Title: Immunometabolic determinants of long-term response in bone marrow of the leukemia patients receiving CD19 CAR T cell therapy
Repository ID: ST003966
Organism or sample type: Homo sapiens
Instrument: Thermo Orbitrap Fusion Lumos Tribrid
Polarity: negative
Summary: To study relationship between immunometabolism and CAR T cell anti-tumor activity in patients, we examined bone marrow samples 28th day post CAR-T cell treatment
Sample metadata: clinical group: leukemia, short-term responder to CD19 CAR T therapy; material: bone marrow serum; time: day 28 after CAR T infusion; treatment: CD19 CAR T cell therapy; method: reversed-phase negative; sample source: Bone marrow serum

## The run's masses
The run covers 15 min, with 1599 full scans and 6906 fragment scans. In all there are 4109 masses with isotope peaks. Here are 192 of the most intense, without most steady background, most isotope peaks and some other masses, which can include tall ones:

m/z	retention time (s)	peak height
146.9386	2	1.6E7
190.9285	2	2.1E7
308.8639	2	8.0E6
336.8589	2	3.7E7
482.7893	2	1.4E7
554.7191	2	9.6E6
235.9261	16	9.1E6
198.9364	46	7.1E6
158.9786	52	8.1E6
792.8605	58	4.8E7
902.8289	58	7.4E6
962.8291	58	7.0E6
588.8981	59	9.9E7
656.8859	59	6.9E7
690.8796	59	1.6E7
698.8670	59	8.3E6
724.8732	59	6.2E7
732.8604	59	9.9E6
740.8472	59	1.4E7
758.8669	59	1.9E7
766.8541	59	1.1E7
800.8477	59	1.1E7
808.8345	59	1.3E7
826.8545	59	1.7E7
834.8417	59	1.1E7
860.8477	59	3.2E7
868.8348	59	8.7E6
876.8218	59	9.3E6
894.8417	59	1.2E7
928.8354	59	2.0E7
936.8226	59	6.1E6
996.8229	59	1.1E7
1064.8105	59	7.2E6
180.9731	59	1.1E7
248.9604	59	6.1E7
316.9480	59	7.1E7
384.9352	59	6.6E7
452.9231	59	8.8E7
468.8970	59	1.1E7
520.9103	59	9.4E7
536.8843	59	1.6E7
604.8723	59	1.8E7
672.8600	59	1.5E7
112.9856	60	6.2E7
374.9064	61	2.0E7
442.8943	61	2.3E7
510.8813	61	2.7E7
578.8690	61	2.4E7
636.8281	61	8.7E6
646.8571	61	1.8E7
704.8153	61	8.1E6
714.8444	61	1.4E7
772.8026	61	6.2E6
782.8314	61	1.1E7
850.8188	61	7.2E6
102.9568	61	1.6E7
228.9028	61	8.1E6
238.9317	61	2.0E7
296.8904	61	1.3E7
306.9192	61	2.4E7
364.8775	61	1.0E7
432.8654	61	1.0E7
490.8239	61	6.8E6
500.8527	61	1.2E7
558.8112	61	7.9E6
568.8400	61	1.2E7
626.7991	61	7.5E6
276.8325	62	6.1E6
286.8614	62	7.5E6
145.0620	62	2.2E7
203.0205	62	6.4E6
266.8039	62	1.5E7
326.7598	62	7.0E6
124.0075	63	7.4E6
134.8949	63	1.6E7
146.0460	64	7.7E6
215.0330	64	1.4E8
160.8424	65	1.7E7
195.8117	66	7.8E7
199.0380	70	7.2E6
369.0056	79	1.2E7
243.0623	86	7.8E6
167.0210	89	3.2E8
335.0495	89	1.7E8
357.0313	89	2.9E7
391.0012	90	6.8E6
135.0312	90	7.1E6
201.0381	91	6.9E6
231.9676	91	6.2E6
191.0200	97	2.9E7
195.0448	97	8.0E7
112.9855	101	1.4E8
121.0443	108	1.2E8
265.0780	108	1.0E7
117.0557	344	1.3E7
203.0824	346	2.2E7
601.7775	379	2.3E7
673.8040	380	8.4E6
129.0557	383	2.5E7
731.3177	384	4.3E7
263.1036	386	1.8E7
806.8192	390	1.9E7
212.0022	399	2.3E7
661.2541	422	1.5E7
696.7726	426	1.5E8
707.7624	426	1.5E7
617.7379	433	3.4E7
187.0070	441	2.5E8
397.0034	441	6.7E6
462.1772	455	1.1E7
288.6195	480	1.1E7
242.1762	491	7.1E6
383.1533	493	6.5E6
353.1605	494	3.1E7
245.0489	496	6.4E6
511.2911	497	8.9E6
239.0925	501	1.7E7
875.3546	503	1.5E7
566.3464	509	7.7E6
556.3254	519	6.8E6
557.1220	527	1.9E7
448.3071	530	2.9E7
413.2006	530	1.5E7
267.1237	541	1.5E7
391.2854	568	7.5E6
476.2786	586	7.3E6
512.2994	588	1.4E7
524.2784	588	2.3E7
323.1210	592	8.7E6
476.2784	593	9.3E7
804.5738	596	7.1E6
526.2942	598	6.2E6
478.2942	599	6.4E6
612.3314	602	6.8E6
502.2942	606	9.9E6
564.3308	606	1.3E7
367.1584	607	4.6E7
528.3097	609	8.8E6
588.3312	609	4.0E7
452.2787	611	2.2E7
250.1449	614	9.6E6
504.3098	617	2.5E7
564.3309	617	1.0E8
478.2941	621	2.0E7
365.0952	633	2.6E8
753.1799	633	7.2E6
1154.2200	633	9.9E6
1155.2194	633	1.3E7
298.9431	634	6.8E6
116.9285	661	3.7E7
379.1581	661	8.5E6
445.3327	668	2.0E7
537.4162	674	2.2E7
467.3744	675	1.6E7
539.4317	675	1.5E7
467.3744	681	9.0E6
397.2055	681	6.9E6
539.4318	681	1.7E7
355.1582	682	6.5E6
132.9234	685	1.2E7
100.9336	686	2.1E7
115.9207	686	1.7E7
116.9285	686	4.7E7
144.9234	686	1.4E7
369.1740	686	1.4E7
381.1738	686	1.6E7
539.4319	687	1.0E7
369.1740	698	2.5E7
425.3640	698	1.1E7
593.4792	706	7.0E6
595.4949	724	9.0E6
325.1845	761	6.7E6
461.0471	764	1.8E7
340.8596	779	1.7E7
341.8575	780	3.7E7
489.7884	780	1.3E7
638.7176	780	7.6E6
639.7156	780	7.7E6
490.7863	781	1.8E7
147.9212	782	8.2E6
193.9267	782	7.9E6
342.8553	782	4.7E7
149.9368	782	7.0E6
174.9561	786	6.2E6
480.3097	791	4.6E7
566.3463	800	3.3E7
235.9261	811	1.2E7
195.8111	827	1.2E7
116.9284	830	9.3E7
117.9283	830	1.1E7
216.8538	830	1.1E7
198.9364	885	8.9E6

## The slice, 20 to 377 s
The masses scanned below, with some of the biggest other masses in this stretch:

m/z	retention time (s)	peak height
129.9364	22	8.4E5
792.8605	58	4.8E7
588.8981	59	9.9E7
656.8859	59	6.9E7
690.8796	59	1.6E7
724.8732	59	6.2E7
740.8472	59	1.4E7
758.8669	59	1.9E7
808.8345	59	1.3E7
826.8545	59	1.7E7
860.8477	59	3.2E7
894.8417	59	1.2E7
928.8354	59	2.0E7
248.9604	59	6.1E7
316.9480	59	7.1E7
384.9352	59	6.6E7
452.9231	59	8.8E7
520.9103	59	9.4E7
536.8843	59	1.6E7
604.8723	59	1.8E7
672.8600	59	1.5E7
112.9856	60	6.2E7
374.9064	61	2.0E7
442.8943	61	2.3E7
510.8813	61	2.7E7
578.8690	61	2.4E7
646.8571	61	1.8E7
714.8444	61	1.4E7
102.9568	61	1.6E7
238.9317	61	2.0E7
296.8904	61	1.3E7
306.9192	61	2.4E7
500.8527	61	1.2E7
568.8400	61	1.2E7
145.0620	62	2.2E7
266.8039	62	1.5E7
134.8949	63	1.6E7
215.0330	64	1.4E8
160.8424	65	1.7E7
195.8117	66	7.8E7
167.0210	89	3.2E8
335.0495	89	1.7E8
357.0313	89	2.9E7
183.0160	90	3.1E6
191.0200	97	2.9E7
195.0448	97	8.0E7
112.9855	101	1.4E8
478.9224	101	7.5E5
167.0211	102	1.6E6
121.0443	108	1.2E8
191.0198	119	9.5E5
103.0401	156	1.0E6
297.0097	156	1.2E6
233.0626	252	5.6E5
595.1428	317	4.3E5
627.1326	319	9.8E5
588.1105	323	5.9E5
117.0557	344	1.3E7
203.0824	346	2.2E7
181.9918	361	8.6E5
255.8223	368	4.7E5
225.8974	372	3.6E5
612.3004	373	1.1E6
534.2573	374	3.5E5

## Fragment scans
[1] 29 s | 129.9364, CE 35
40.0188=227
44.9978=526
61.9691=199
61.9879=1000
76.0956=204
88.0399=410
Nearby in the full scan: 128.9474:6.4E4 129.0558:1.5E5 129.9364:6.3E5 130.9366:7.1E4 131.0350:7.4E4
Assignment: No formula scored well. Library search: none.

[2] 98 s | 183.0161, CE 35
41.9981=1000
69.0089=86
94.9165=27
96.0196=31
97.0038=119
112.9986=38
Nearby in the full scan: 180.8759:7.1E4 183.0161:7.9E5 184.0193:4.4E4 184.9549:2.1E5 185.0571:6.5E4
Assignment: Likely formula C5H4N4O4 ([M-H]-, ion C5H3N4O4-). Confidence 0.99.
Peak assignments: m/z 41.9981 CNO- (loss of C4H3N3O3); m/z 69.0089 C2HN2O- (loss of C3H2N2O3); m/z 97.0038 C3HN2O2- (loss of C2H2N2O2)
Structure candidates for C5H4N4O4 [M-H]-, most likely first: 1,3,6,8-Tetraazaspiro[4.4]nonane-2,4,7,9-tetrone, O=C1NC(=O)C2(N1)NC(=O)NC2=O: 0.24; 5-Hydroxyisourate, O=C1N=C(O)C2(O)NC(O)=NC2=N1: 0.18; O=C1NC(=O)C23NC(=O)NC2(N1)O3: 0.08; 4-hydroxy-3,9-dihydropurine-2,6,8-trione, O=C1N=C2C(=O)NC(=O)NC2(O)N1: 0.03; something else: 0.47

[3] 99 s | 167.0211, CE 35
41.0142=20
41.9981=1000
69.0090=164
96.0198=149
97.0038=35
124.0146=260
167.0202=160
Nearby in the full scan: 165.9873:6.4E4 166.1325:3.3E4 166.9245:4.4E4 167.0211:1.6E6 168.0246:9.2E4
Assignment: [M-H]- of Uric acid (C5H4N4O3); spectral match. Oc1nc(O)c2nc(O)[nH]c2n1.
Peak assignments: m/z 41.9981 CNO- (loss of C4H3N3O2); m/z 69.0090 C2HN2O- (loss of C3H2N2O2); m/z 96.0198 C3H2N3O- (loss of C2HNO2); m/z 97.0038 C3HN2O2- (loss of C2H2N2O); m/z 124.0146 C4H2N3O2- (loss of HNCO); m/z 167.0202 C5H3N4O3- (precursor)

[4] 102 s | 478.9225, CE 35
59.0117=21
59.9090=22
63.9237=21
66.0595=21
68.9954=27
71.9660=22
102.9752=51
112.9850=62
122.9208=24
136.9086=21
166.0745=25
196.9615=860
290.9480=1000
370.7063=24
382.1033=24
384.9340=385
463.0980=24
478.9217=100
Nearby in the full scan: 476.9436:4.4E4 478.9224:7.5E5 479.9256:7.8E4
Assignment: Reads as inorganic or metal-containing ion. Confidence 0.80.

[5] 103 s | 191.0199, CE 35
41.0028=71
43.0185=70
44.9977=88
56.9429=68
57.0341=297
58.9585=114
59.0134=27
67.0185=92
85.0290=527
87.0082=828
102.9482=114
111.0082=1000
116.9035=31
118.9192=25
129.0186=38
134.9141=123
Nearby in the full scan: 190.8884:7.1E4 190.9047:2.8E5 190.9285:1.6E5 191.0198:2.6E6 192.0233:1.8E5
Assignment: Putatively Citric acid (C6H8O7, [M-H]-): C(O)(CC(=O)O)(CC(=O)O)C(=O)O.
Peak assignments: m/z 41.0028 C2HO- (loss of C4H6O6); m/z 43.0185 C2H3O- (loss of C4H4O6); m/z 44.9977 CHO2- (loss of C5H6O5); m/z 57.0341 C3H5O- (loss of C3H2O6); m/z 59.0134 C2H3O2- acetate or sugar cross-ring ion; m/z 67.0185 C4H3O- (loss of C2H4O6); m/z 85.0290 C4H5O2- (loss of C2H2O5); m/z 87.0082 C3H3O3- (loss of C3H4O4); m/z 111.0082 C5H3O3- (loss of CH4O4); m/z 129.0186 C5H5O4- (loss of CH2O3)

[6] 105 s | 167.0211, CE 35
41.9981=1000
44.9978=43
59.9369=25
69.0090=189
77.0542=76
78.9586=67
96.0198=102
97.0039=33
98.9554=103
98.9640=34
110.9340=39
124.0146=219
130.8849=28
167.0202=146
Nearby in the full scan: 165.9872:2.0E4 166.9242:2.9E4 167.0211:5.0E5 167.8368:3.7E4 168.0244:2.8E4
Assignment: [M-H]- of Uric acid (C5H4N4O3); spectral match. Oc1nc(O)c2nc(O)[nH]c2n1.
Peak assignments: m/z 41.9981 CNO- (loss of C4H3N3O2); m/z 69.0090 C2HN2O- (loss of C3H2N2O2); m/z 96.0198 C3H2N3O- (loss of C2HNO2); m/z 97.0039 C3HN2O2- (loss of C2H2N2O); m/z 124.0146 C4H2N3O2- (loss of HNCO); m/z 167.0202 C5H3N4O3- (precursor)

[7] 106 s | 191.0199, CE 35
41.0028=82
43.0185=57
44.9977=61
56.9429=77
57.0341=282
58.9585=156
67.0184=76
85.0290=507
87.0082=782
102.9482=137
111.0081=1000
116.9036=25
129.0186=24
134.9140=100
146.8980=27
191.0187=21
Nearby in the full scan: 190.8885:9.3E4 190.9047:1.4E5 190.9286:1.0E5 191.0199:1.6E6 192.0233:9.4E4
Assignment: [M-H]- of Citric acid (C6H8O7); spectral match. O=C(O)CC(O)(CC(=O)O)C(=O)O.
Peak assignments: m/z 41.0028 C2HO- (loss of C4H6O6); m/z 43.0185 C2H3O- (loss of C4H4O6); m/z 44.9977 CHO2- (loss of C5H6O5); m/z 57.0341 C3H5O- (loss of C3H2O6); m/z 67.0184 C4H3O- (loss of C2H4O6); m/z 85.0290 C4H5O2- (loss of C2H2O5); m/z 87.0082 C3H3O3- (loss of C3H4O4); m/z 111.0081 C5H3O3- (loss of CH4O4); m/z 129.0186 C5H5O4- (loss of CH2O3); m/z 191.0187 C6H7O7- (precursor)

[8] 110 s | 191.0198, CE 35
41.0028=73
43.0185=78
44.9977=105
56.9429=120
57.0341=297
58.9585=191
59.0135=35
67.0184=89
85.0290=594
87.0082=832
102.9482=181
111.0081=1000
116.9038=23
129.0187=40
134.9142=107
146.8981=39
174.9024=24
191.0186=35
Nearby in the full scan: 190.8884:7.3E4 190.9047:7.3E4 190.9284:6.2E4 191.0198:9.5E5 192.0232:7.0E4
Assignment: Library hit: Citric acid; C6H8O7; [M-H]-; O=C(O)CC(O)(CC(=O)O)C(=O)O.
Peak assignments: m/z 41.0028 C2HO- (loss of C4H6O6); m/z 43.0185 C2H3O- (loss of C4H4O6); m/z 44.9977 CHO2- (loss of C5H6O5); m/z 57.0341 C3H5O- (loss of C3H2O6); m/z 59.0135 C2H3O2- acetate or sugar cross-ring ion; m/z 67.0184 C4H3O- (loss of C2H4O6); m/z 85.0290 C4H5O2- (loss of C2H2O5); m/z 87.0082 C3H3O3- (loss of C3H4O4); m/z 111.0081 C5H3O3- (loss of CH4O4); m/z 129.0187 C5H5O4- (loss of CH2O3); m/z 191.0186 C6H7O7- (precursor)

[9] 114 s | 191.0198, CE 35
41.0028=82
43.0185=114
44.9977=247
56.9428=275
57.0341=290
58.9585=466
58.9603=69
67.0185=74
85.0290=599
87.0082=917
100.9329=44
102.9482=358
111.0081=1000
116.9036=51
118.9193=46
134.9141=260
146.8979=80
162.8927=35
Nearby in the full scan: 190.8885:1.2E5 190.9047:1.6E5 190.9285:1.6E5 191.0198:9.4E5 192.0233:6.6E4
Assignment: [M-H]- of C6H8O7: Citric acid, O=C(O)CC(O)(CC(=O)O)C(=O)O. Confidence 0.92.
Peak assignments: m/z 41.0028 C2HO- (loss of C4H6O6); m/z 43.0185 C2H3O- (loss of C4H4O6); m/z 44.9977 CHO2- (loss of C5H6O5); m/z 57.0341 C3H5O- (loss of C3H2O6); m/z 67.0185 C4H3O- (loss of C2H4O6); m/z 85.0290 C4H5O2- (loss of C2H2O5); m/z 87.0082 C3H3O3- (loss of C3H4O4); m/z 111.0081 C5H3O3- (loss of CH4O4)
Structure candidates for C6H8O7 [M-H]-, most likely first: Citric acid, O=C(O)CC(O)(CC(=O)O)C(=O)O: 0.92; something else: 0.08

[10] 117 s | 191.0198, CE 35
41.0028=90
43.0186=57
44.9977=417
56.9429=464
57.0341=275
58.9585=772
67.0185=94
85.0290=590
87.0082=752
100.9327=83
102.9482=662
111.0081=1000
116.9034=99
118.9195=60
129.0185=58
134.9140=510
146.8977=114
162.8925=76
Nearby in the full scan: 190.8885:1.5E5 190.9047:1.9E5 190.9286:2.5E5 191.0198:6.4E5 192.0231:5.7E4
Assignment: [M-H]- of C6H8O7: Citric acid, O=C(O)CC(O)(CC(=O)O)C(=O)O. Confidence 0.91. Likely class: Carboxylic acids and derivatives.
Peak assignments: m/z 41.0028 C2HO- (loss of C4H6O6); m/z 43.0186 C2H3O- (loss of C4H4O6); m/z 44.9977 CHO2- (loss of C5H6O5); m/z 57.0341 C3H5O- (loss of C3H2O6); m/z 67.0185 C4H3O- (loss of C2H4O6); m/z 85.0290 C4H5O2- (loss of C2H2O5); m/z 87.0082 C3H3O3- (loss of C3H4O4); m/z 111.0081 C5H3O3- (loss of CH4O4); m/z 129.0185 C5H5O4- (loss of CH2O3)
Structure candidates for C6H8O7 [M-H]-, most likely first: Citric acid, O=C(O)CC(O)(CC(=O)O)C(=O)O: 0.91; something else: 0.09

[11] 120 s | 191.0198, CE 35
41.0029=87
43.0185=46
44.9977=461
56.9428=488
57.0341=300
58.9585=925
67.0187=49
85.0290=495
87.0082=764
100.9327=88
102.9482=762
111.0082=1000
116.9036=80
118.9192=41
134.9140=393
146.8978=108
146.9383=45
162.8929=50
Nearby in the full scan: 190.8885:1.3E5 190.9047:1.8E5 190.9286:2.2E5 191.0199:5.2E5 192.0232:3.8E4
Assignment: [M-H]- of C6H8O7: Citric acid, O=C(O)CC(O)(CC(=O)O)C(=O)O. Confidence 0.92. Likely class: Carboxylic acids and derivatives.
Peak assignments: m/z 41.0029 C2HO- (loss of C4H6O6); m/z 43.0185 C2H3O- (loss of C4H4O6); m/z 44.9977 CHO2- (loss of C5H6O5); m/z 57.0341 C3H5O- (loss of C3H2O6); m/z 67.0187 C4H3O- (loss of C2H4O6); m/z 85.0290 C4H5O2- (loss of C2H2O5); m/z 87.0082 C3H3O3- (loss of C3H4O4); m/z 111.0082 C5H3O3- (loss of CH4O4)
Structure candidates for C6H8O7 [M-H]-, most likely first: Citric acid, O=C(O)CC(O)(CC(=O)O)C(=O)O: 0.92; something else: 0.08

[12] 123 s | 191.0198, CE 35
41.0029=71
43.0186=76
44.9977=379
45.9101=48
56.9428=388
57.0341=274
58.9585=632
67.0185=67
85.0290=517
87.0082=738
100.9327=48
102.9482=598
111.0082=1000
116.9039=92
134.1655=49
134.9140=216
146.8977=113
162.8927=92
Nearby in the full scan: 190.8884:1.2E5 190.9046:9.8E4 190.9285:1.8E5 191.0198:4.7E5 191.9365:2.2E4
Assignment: [M-H]- of C6H8O7: Citric acid, O=C(O)CC(O)(CC(=O)O)C(=O)O. Confidence 0.92.
Peak assignments: m/z 41.0029 C2HO- (loss of C4H6O6); m/z 43.0186 C2H3O- (loss of C4H4O6); m/z 44.9977 CHO2- (loss of C5H6O5); m/z 57.0341 C3H5O- (loss of C3H2O6); m/z 67.0185 C4H3O- (loss of C2H4O6); m/z 85.0290 C4H5O2- (loss of C2H2O5); m/z 87.0082 C3H3O3- (loss of C3H4O4); m/z 111.0082 C5H3O3- (loss of CH4O4)
Structure candidates for C6H8O7 [M-H]-, most likely first: Citric acid, O=C(O)CC(O)(CC(=O)O)C(=O)O: 0.92; something else: 0.08

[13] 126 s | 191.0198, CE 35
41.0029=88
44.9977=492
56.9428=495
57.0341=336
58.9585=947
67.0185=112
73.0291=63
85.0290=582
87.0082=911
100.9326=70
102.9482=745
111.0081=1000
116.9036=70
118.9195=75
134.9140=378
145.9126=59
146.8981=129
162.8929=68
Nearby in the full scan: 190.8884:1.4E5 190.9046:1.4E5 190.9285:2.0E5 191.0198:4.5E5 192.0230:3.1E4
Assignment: [M-H]- of C6H8O7: Citric acid, O=C(O)CC(O)(CC(=O)O)C(=O)O. Confidence 0.92.
Peak assignments: m/z 41.0029 C2HO- (loss of C4H6O6); m/z 44.9977 CHO2- (loss of C5H6O5); m/z 57.0341 C3H5O- (loss of C3H2O6); m/z 67.0185 C4H3O- (loss of C2H4O6); m/z 73.0291 C3H5O2- (loss of C3H2O5); m/z 85.0290 C4H5O2- (loss of C2H2O5); m/z 87.0082 C3H3O3- (loss of C3H4O4); m/z 111.0081 C5H3O3- (loss of CH4O4)
Structure candidates for C6H8O7 [M-H]-, most likely first: Citric acid, O=C(O)CC(O)(CC(=O)O)C(=O)O: 0.92; something else: 0.08

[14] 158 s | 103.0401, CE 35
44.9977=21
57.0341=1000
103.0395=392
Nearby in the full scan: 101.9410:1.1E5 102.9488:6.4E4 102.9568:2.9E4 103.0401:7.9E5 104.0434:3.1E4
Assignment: Ion formula C4H7O3-; adduct and structure open. Confidence 1.00.
Peak assignments: m/z 57.0341 C3H5O- (loss of CH2O2); m/z 103.0395 C4H7O3- (precursor)

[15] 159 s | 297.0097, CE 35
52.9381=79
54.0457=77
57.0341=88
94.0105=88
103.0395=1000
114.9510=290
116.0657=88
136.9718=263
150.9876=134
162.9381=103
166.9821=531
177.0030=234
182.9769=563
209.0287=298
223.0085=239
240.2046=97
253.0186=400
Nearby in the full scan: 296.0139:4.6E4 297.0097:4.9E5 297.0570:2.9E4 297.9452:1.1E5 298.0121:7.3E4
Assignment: Ion C8H9O12-; neutral C8H10O12, RDBE 4; structure open.
Peak assignments: m/z 57.0341 C3H5O-; m/z 103.0395 C4H7O3- (loss of C4H2O9); m/z 177.0030 C5H5O7- (loss of C3H4O5); m/z 209.0287 C6H9O8- (loss of C2O4); m/z 223.0085 C6H7O9- (loss of C2H2O3); m/z 253.0186 C7H9O10- (loss of CO2)

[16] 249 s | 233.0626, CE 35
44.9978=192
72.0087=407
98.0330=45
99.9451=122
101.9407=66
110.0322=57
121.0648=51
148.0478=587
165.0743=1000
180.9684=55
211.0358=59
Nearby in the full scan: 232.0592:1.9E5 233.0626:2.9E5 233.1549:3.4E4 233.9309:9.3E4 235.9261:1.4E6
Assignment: No formula scored well. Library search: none.

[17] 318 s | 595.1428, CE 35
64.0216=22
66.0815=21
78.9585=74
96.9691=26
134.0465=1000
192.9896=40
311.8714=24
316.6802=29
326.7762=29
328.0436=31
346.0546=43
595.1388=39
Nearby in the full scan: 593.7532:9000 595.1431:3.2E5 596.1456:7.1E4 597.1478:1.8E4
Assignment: [M-H]- of C20H25N10O10P; a weak lead is Nc1ncnc2c1ncn2C1OC(COP(=O)(O)OC2C(CO)OC(n3cnc4c(N)ncnc43)C2O)C(O)C1O or something close to it. Confidence 0.53. Likely class: Purine nucleotides.
Peak assignments: m/z 78.9585 O3P-; m/z 134.0465 C5H4N5-; m/z 192.9896 C5H6O6P-; m/z 595.1388 C20H24N10O10P- (precursor)
Structure candidates for C20H25N10O10P [M-H]-, most likely first: Nc1ncnc2c1ncn2C1OC(COP(=O)(O)OC2C(CO)OC(n3cnc4c(N)ncnc43)C2O)C(O)C1O: 0.41; Nc1ncnc2c1ncn2C1OC(COP(=O)(O)OCC2OC(n3cnc4c(N)ncnc43)C(O)C2O)C(O)C1O: 0.09; Nc1ncnc2c1ncn2C1OC(COP(=O)(O)OC2C(O)C(CO)OC2n2cnc3c(N)ncnc32)C(O)C1O: 0.08; COC1OC(n2cnc3c(N)ncnc32)C(O)C1OP(=O)(O)OCC1OC(n2cnc3c(N)ncnc32)C(O)C1O: 0.06; something else: 0.36

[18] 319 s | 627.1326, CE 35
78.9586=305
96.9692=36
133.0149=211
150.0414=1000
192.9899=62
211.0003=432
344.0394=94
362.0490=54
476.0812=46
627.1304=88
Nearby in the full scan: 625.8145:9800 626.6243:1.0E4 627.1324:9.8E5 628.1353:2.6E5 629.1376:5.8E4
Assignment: [M-H]- of C20H25N10O12P; a weak lead is Nc1nc2c(ncn2C2OC(COP(=O)(O)OC3C(CO)OC(n4cnc5c(=O)[nH]c(N)nc54)C3O)C(O)C2O)c(=O)[nH]1 or something close to it. Confidence 0.52. Likely class: Purine nucleotides.
Peak assignments: m/z 78.9586 O3P-; m/z 150.0414 C5H4N5O-; m/z 192.9899 C5H6O6P-; m/z 211.0003 C5H8O7P-; m/z 627.1304 C20H24N10O12P- (precursor)
Structure candidates for C20H25N10O12P [M-H]-, most likely first: Nc1nc2c(ncn2C2OC(COP(=O)(O)OC3C(CO)OC(n4cnc5c(=O)[nH]c(N)nc54)C3O)C(O)C2O)c(=O)[nH]1: 0.24; Nc1nc2c(ncn2C2OC(COP(=O)(O)OC3C(O)C(CO)OC3n3cnc4c(=O)[nH]c(N)nc43)C(O)C2O)c(=O)[nH]1: 0.05; Nc1nc2c(ncn2C2OC(COP(=O)(O)OCC3OC(n4cnc5c(=O)[nH]c(N)nc54)C(O)C3O)C(O)C2O)c(=O)[nH]1: 0.05; something else: 0.66

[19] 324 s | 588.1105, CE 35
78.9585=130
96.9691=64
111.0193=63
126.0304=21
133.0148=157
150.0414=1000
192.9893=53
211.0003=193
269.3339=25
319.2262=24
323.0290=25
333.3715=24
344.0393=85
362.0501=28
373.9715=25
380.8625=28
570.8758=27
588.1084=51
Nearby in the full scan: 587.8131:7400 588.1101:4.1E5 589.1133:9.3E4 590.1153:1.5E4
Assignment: Likely formula C19H24N7O13P ([M-H]-, ion C19H23N7O13P-). Confidence 0.78. Likely class: Purine nucleotides.
Peak assignments: m/z 78.9585 O3P-; m/z 96.9691 H2O4P-; m/z 111.0193 C4H3N2O2-; m/z 150.0414 C5H4N5O-; m/z 192.9893 C5H6O6P-; m/z 211.0003 C5H8O7P-; m/z 588.1084 C19H23N7O13P- (precursor)

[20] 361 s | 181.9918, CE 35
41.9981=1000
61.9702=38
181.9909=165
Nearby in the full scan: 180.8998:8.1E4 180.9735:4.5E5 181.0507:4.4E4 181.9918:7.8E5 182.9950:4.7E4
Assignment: [M-H]- of C7H5NO3S, probably Saccharin, O=C1NS(=O)(=O)c2ccccc21. Confidence 0.77.
Peak assignments: m/z 41.9981 CNO- cyanate; m/z 181.9909 C7H4NO3S- (precursor)
Structure candidates for C7H5NO3S [M-H]-, most likely first: Saccharin, O=C1NS(=O)(=O)c2ccccc21: 0.77; O=C1NS(=O)Oc2ccccc21: 0.06; something else: 0.17

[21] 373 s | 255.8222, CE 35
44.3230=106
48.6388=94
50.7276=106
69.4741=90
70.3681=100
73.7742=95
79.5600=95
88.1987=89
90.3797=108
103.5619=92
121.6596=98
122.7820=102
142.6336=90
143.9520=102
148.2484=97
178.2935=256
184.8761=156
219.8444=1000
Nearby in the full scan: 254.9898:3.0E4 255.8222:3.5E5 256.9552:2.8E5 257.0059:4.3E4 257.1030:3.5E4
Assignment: Reads as inorganic or metal-containing ion. This scan alone may not settle the call. Confidence 0.78.

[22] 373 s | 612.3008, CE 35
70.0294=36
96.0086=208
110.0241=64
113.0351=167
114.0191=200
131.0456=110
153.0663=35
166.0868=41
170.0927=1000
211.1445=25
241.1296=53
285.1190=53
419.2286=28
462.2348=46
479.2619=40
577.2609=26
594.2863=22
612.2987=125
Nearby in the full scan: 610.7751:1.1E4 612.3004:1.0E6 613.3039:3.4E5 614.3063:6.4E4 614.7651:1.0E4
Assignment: No formula scored well. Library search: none.

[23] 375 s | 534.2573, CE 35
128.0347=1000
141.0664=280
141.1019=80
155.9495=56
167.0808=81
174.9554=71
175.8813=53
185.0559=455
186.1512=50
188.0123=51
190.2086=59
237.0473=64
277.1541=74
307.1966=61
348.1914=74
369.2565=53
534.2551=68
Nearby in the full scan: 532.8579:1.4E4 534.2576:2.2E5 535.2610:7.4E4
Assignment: No formula scored well. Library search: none.

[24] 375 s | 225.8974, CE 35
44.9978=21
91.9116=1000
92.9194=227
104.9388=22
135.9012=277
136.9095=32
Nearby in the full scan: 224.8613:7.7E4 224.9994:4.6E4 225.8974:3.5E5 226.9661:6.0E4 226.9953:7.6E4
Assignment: Reads as inorganic or metal-containing ion. Confidence 0.80.

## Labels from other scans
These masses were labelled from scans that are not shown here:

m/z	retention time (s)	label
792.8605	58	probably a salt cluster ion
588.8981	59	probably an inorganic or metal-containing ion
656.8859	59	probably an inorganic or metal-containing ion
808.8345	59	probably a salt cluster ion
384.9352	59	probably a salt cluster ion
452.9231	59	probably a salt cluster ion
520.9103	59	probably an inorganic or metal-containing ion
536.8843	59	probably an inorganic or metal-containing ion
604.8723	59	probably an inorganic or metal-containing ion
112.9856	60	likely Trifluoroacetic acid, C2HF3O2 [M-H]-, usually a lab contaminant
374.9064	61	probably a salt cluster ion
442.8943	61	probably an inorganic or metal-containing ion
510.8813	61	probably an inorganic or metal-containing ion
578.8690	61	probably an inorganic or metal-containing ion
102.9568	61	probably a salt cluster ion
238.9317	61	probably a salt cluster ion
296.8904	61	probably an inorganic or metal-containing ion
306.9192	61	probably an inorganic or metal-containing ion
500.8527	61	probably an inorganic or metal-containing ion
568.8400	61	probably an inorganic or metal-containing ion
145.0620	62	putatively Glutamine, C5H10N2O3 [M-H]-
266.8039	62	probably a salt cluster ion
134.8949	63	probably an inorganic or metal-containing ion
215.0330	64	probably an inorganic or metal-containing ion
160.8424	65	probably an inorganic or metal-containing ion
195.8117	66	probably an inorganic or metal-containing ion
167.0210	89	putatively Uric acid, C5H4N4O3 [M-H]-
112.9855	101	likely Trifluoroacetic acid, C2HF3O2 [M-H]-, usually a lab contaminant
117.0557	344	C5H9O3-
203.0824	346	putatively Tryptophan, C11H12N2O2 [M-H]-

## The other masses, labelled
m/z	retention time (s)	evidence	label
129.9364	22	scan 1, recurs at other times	unlabelled (perhaps background, or a peak's tail)
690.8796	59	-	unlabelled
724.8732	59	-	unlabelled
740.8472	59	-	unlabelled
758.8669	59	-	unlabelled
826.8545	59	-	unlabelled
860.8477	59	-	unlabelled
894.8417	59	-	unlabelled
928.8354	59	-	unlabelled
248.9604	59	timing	probably [2M+Na-2H]- of the molecule that gives 112.9856 (likely Trifluoroacetic acid), usually a lab contaminant
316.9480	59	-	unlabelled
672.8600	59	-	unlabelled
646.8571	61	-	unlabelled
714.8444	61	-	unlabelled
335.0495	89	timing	probably [2M-H]- of the molecule that gives 167.0210 (putatively Uric acid)
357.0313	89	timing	probably [2M+Na-2H]- of the molecule that gives 167.0210 (putatively Uric acid)
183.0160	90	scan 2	probably C5H4N4O4 [M-H]-
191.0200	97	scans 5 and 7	putatively Citric acid, C6H8O7 [M-H]-
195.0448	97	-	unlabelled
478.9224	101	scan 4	probably an inorganic or metal-containing ion
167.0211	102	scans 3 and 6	putatively Uric acid, C5H4N4O3 [M-H]-
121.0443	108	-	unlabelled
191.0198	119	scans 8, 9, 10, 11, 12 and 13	putatively Citric acid, C6H8O7 [M-H]-
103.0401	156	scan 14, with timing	C4H7O3-, probably an in-source fragment of the molecule that gives 297.0097 (C8H9O12-)
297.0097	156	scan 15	C8H9O12-
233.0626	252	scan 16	unlabelled
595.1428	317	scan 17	tentatively Nc1ncnc2c1ncn2C1OC(COP(=O)(O)OC2C(CO)OC(n3cnc4c(N)ncnc43)C2O)C(O)C1O or an isomer, C20H25N10O10P [M-H]-
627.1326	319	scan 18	tentatively Nc1nc2c(ncn2C2OC(COP(=O)(O)OC3C(CO)OC(n4cnc5c(=O)[nH]c(N)nc54)C3O)C(O)C2O)c(=O)[nH]1 or an isomer, C20H25N10O12P [M-H]-
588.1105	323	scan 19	probably C19H24N7O13P [M-H]-
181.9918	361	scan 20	likely Saccharin, C7H5NO3S [M-H]-
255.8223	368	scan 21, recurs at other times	probably an inorganic or metal-containing ion (perhaps background, or a peak's tail)
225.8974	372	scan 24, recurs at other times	probably an inorganic or metal-containing ion (perhaps background, or a peak's tail)
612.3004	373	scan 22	unlabelled
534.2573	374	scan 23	unlabelled

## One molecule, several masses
- At 60 s, 2 masses probably come from one molecule, likely Trifluoroacetic acid (C2HF3O2), usually a lab contaminant: 112.9856 [M-H]- and 248.9604 [2M+Na-2H]-.
- At 89 s, 3 masses probably come from one molecule, putatively Uric acid (C5H4N4O3): 167.0210 [M-H]-, 335.0495 [2M-H]- and 357.0313 [2M+Na-2H]-.